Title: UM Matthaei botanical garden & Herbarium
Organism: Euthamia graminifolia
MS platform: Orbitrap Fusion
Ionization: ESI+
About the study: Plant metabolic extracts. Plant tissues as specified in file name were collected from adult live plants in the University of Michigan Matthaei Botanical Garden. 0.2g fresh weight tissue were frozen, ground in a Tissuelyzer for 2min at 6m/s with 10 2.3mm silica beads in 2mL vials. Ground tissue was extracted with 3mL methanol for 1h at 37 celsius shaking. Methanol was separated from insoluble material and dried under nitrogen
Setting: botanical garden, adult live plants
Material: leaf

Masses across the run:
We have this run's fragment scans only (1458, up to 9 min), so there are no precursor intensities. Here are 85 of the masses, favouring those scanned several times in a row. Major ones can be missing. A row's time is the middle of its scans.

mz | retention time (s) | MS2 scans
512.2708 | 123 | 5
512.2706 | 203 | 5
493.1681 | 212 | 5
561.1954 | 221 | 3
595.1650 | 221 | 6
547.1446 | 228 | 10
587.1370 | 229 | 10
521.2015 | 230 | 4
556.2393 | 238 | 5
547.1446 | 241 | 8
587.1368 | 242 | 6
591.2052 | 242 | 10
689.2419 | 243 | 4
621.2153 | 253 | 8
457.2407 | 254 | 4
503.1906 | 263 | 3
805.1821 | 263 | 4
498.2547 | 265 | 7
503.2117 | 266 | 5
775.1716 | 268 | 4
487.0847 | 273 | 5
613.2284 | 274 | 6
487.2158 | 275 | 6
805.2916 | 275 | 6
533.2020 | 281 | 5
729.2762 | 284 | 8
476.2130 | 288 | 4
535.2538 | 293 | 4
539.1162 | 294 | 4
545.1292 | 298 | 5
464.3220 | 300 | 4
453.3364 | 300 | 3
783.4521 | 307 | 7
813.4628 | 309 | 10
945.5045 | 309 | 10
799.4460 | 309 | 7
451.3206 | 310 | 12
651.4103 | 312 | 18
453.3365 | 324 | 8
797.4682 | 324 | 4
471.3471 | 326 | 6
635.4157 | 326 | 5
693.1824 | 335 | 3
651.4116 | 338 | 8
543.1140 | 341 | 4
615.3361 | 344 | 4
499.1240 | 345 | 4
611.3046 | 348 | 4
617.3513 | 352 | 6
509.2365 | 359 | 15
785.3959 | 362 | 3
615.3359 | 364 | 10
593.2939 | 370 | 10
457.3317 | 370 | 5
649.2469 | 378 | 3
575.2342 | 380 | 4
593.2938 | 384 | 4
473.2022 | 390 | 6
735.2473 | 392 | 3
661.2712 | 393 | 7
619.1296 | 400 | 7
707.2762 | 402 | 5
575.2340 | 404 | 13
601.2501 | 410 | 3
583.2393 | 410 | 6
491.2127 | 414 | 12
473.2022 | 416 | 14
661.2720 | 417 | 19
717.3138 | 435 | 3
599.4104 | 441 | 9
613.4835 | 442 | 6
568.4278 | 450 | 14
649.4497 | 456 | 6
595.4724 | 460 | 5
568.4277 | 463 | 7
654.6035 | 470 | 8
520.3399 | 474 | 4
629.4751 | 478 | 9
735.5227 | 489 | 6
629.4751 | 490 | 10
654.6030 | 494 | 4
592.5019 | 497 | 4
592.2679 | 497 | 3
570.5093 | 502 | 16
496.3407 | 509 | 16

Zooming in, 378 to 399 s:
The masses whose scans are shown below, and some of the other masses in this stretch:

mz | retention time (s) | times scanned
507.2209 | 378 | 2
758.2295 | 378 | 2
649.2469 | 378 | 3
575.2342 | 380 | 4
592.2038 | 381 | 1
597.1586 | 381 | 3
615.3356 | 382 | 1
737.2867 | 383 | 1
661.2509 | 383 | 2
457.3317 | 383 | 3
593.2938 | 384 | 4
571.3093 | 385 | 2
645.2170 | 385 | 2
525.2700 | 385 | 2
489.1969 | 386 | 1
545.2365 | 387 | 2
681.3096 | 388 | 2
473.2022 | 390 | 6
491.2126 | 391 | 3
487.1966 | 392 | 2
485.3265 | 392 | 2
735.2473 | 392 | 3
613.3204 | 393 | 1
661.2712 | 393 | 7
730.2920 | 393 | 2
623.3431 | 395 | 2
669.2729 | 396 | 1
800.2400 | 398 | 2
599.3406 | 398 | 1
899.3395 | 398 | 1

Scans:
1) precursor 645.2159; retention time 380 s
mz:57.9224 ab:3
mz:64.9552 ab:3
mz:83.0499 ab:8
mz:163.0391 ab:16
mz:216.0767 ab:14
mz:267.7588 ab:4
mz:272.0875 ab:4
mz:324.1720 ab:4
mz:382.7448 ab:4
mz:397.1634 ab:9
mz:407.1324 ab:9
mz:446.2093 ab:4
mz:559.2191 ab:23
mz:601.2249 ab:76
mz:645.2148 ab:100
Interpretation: Likely formula C30H38O14 ([M+Na]+, ion C30H38NaO14+).
Peaks:
83.0499 C5H7O+
216.0767 C11H13NaO3+•
397.1634 C21H26NaO6+
407.1324 C18H24NaO9+
559.2191 C29H35O11+ loss of CH3NaO3
601.2249 C29H38NaO12+ loss of CO2
645.2148 C30H38NaO14+ (precursor)

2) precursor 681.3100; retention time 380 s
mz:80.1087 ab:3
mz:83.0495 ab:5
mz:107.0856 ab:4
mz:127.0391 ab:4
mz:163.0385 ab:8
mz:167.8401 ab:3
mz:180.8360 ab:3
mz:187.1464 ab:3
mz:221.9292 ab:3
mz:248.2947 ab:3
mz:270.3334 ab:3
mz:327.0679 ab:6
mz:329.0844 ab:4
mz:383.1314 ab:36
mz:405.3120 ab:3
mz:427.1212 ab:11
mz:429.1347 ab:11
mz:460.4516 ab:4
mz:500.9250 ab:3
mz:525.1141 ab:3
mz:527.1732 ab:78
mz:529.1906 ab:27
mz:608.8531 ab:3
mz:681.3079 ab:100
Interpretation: Likely formula C32H50O14 ([M+Na]+, ion C32H50NaO14+).
Peaks:
83.0495 C5H7O+
107.0856 C8H11+
127.0391 C6H7O3+
327.0679 C12H16NaO9+
329.0844 C12H18NaO9+
383.1314 C16H24NaO9+
427.1212 C17H24NaO11+
527.1732 C22H32NaO13+
681.3079 C32H50NaO14+ (precursor)

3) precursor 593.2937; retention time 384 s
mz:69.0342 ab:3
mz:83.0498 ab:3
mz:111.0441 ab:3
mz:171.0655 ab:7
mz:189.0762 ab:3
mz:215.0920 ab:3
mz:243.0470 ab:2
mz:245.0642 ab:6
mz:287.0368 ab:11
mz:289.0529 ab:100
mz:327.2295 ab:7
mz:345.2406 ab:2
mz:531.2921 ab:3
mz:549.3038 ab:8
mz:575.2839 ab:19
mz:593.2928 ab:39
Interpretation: Likely formula C29H46O11 ([M+Na]+, ion C29H46NaO11+). Likely class: Prenol lipids.
Peaks:
171.0655 C8H11O4+
245.0642 C8H14NaO7+
287.0368 C9H12NaO9+
289.0529 C9H14NaO9+
327.2295 C20H32NaO2+
549.3038 C28H46NaO9+ loss of CO2
575.2839 C29H44NaO10+ loss of H2O
593.2928 C29H46NaO11+ (precursor)

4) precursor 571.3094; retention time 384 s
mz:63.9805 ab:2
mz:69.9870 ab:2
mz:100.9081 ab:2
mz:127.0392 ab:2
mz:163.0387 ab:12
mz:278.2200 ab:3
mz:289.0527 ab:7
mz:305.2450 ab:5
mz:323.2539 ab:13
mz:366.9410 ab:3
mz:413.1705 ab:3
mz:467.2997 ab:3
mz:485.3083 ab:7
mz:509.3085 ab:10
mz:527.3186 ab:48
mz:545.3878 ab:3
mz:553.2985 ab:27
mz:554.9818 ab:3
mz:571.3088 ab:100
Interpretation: Likely formula C27H48O11 ([M+Na]+, ion C27H48NaO11+).
Peaks:
127.0392 C6H7O3+
289.0527 C9H14NaO9+
305.2450 C18H34NaO2+
485.3083 C24H46NaO8+ loss of C3H2O3
509.3085 C26H46NaO8+ loss of CH2O3
527.3186 C26H48NaO9+ loss of CO2
553.2985 C27H46NaO10+ loss of H2O
571.3088 C27H48NaO11+ (precursor)

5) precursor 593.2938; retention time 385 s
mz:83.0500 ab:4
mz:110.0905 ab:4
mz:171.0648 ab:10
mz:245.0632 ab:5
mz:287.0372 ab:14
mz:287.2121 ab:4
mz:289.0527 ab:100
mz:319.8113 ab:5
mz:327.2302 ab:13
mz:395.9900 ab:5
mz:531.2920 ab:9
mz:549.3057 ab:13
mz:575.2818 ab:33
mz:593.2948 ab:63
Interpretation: Likely formula C29H46O11 ([M+Na]+, ion C29H46NaO11+).
Peaks:
83.0500 C5H7O+
171.0648 C8H11O4+
245.0632 C8H14NaO7+
287.0372 C9H12NaO9+
289.0527 C9H14NaO9+
327.2302 C20H32NaO2+
531.2920 C28H44NaO8+ loss of CH2O3
549.3057 C28H46NaO9+ loss of CO2
575.2818 C29H44NaO10+ loss of H2O
593.2948 C29H46NaO11+ (precursor)

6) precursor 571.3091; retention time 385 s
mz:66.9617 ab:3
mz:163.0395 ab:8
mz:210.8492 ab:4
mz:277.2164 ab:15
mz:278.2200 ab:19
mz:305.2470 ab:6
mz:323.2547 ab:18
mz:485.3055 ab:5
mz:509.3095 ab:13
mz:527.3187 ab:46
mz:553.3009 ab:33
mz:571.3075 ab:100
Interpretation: Likely formula C27H48O11 ([M+Na]+, ion C27H48NaO11+).
Peaks:
277.2164 C18H29O2+
305.2470 C20H33O2+
509.3095 C26H46NaO8+ loss of CH2O3
527.3187 C26H48NaO9+ loss of CO2
571.3075 C27H48NaO11+ (precursor)

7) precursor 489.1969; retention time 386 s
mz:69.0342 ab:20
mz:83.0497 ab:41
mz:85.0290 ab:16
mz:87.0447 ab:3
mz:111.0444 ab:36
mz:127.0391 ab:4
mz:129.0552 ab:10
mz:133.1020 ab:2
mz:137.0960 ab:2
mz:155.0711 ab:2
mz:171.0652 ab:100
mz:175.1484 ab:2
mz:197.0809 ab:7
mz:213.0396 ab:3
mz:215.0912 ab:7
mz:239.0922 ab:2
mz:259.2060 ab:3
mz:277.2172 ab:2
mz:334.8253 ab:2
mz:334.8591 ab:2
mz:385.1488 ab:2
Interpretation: The ion is C22H33O12+.
Peaks:
69.0342 C4H5O+
83.0497 C5H7O+
85.0290 C4H5O2+
111.0444 C6H7O2+
129.0552 C6H9O3+
171.0652 C8H11O4+
197.0809 C10H13O4+
215.0912 C10H15O5+

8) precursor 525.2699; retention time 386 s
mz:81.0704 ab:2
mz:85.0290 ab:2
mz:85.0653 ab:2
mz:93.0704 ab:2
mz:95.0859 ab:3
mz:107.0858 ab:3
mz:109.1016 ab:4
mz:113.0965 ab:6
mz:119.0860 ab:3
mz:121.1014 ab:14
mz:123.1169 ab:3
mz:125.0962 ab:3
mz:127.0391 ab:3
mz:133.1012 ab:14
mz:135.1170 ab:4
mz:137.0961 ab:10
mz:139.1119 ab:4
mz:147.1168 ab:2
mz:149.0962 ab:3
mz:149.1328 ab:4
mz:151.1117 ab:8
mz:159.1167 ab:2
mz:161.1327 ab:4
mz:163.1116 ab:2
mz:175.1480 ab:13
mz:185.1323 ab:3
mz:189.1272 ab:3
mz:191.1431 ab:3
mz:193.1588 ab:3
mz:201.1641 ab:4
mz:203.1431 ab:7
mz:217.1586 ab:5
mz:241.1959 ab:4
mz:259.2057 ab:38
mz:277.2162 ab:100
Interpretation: Best ion formula, uncertain: C27H41O10+. This ion alone may not settle the call.
Peaks:
113.0965 C7H13O+
121.1014 C9H13+
133.1012 C10H13+
137.0961 C9H13O+
151.1117 C10H15O+
175.1480 C13H19+
203.1431 C14H19O+
217.1586 C15H21O+
241.1959 C18H25+
259.2057 C18H27O+
277.2162 C18H29O2+

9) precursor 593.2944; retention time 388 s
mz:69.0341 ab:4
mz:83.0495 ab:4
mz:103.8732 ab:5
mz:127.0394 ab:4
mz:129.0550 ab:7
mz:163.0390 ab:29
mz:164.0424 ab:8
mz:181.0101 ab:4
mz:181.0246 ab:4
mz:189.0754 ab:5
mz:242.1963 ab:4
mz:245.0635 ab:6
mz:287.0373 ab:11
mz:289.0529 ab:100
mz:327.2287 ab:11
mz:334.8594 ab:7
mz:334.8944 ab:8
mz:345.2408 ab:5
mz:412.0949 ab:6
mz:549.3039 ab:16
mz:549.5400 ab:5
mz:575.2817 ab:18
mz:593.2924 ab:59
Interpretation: Likely formula C29H46O11 ([M+Na]+, ion C29H46NaO11+).
Peaks:
69.0341 C4H5O+
83.0495 C5H7O+
129.0550 C6H9O3+
181.0101 C6H6NaO5+
189.0754 C8H13O5+
245.0635 C8H14NaO7+
287.0373 C9H12NaO9+
289.0529 C9H14NaO9+
327.2287 C20H32NaO2+
345.2408 C20H34NaO3+
549.3039 C28H46NaO9+ loss of CO2
575.2817 C29H44NaO10+ loss of H2O
593.2924 C29H46NaO11+ (precursor)

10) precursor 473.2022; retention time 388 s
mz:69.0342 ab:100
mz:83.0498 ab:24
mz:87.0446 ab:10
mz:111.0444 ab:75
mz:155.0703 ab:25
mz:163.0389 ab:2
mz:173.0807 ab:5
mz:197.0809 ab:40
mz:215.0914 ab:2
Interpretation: The ion is C22H33O11+. This ion alone may not settle the call.
Peaks:
69.0342 C4H5O+
83.0498 C5H7O+
87.0446 C4H7O2+
111.0444 C6H7O2+
155.0703 C8H11O3+
173.0807 C8H13O4+
197.0809 C10H13O4+

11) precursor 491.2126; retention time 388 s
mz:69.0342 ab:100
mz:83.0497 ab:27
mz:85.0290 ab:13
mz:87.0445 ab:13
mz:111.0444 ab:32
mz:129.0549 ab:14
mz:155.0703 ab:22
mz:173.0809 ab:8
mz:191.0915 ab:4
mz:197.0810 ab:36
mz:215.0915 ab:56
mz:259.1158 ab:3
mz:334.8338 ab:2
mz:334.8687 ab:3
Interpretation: The ion is C22H35O12+.
Peaks:
69.0342 C4H5O+
83.0497 C5H7O+
85.0290 C4H5O2+
87.0445 C4H7O2+
111.0444 C6H7O2+
129.0549 C6H9O3+
155.0703 C8H11O3+
173.0809 C8H13O4+
197.0810 C10H13O4+
215.0915 C10H15O5+

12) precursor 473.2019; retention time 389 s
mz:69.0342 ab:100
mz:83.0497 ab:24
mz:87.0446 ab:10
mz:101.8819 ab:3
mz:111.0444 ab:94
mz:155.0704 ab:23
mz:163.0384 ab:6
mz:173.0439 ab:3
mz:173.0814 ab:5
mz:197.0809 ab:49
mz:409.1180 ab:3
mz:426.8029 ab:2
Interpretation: The ion is C22H33O11+. This ion alone may not settle the call.
Peaks:
69.0342 C4H5O+
83.0497 C5H7O+
87.0446 C4H7O2+
111.0444 C6H7O2+
155.0704 C8H11O3+
173.0814 C8H13O4+
197.0809 C10H13O4+

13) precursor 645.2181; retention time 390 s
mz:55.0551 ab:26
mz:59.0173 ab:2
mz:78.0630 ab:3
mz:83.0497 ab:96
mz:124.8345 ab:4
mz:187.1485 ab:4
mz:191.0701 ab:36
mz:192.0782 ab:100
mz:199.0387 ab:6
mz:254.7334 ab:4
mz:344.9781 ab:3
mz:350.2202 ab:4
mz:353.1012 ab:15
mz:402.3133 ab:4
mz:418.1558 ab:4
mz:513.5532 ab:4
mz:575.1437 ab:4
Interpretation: Ion C32H37O14+; neutral C32H36O14, RDBE 15; structure open.
Peaks:
55.0551 C4H7+
83.0497 C5H7O+
187.1485 C14H19+
191.0701 C11H11O3+
192.0782 C11H12O3+•
199.0387 C12H7O3+
353.1012 C20H17O6+

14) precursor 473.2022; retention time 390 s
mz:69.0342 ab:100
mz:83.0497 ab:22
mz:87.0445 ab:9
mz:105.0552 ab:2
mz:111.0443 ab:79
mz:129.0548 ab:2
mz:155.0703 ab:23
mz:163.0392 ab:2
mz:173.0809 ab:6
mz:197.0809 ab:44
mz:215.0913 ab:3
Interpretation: The ion is C22H33O11+. This ion alone may not settle the call.
Peaks:
69.0342 C4H5O+
83.0497 C5H7O+
87.0445 C4H7O2+
111.0443 C6H7O2+
155.0703 C8H11O3+
173.0809 C8H13O4+
197.0809 C10H13O4+

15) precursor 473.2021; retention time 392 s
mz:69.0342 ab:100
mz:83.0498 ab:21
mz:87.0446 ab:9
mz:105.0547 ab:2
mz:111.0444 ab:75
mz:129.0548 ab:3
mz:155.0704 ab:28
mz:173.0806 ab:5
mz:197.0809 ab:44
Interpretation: The ion is C22H33O11+. This ion alone may not settle the call.
Peaks:
69.0342 C4H5O+
83.0498 C5H7O+
87.0446 C4H7O2+
111.0444 C6H7O2+
155.0704 C8H11O3+
173.0806 C8H13O4+
197.0809 C10H13O4+

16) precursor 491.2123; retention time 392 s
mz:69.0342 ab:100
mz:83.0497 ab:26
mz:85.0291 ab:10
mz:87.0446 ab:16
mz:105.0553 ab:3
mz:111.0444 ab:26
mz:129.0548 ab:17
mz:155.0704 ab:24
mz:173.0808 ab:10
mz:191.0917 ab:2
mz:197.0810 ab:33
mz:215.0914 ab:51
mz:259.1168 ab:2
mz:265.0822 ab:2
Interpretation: The ion is C22H35O12+.
Peaks:
69.0342 C4H5O+
83.0497 C5H7O+
85.0291 C4H5O2+
87.0446 C4H7O2+
111.0444 C6H7O2+
129.0548 C6H9O3+
155.0704 C8H11O3+
173.0808 C8H13O4+
197.0810 C10H13O4+
215.0914 C10H15O5+

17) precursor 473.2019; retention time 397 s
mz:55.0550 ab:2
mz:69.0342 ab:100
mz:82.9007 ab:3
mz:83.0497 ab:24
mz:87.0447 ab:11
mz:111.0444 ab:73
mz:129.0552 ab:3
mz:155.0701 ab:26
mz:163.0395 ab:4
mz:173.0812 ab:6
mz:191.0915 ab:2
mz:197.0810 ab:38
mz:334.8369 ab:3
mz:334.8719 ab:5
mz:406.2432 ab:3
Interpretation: The ion is C22H33O11+. This ion alone may not settle the call.
Peaks:
69.0342 C4H5O+
83.0497 C5H7O+
87.0447 C4H7O2+
111.0444 C6H7O2+
155.0701 C8H11O3+
173.0812 C8H13O4+
197.0810 C10H13O4+

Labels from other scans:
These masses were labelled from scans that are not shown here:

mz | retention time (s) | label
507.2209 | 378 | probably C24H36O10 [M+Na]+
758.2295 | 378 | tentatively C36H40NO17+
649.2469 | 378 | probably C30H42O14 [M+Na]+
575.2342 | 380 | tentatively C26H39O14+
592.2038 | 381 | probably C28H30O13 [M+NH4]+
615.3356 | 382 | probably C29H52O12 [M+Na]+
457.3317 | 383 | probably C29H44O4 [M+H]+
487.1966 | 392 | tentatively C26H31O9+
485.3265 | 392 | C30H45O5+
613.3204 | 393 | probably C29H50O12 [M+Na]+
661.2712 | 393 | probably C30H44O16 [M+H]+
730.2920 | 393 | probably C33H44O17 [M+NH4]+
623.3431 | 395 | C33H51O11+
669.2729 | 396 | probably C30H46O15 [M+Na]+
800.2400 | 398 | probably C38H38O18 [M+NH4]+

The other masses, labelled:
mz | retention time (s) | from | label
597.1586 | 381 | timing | probably [M+Na]+ of the molecule that gives 592.2038 (C28H30O13)
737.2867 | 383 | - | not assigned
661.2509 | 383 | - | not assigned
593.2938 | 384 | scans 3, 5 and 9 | probably C29H46O11 [M+Na]+
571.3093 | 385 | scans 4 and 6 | probably C27H48O11 [M+Na]+
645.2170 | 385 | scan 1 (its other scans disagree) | probably C30H38O14 [M+Na]+
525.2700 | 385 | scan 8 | tentatively C27H41O10+
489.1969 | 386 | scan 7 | C22H33O12+
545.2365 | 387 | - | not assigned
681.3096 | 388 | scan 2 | probably C32H50O14 [M+Na]+
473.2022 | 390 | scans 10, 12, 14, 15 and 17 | probably C22H33O11+
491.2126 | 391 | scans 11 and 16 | C22H35O12+
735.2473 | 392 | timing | probably [M+Na]+ of the molecule that gives 730.2920 (C33H44O17)
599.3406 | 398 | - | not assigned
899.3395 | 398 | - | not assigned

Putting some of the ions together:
- At 381 s, 2 masses probably come from one molecule, C28H30O13: 592.2038 [M+NH4]+ and 597.1586 [M+Na]+.
- At 393 s, 2 masses probably come from one molecule, C33H44O17: 730.2920 [M+NH4]+ and 735.2473 [M+Na]+.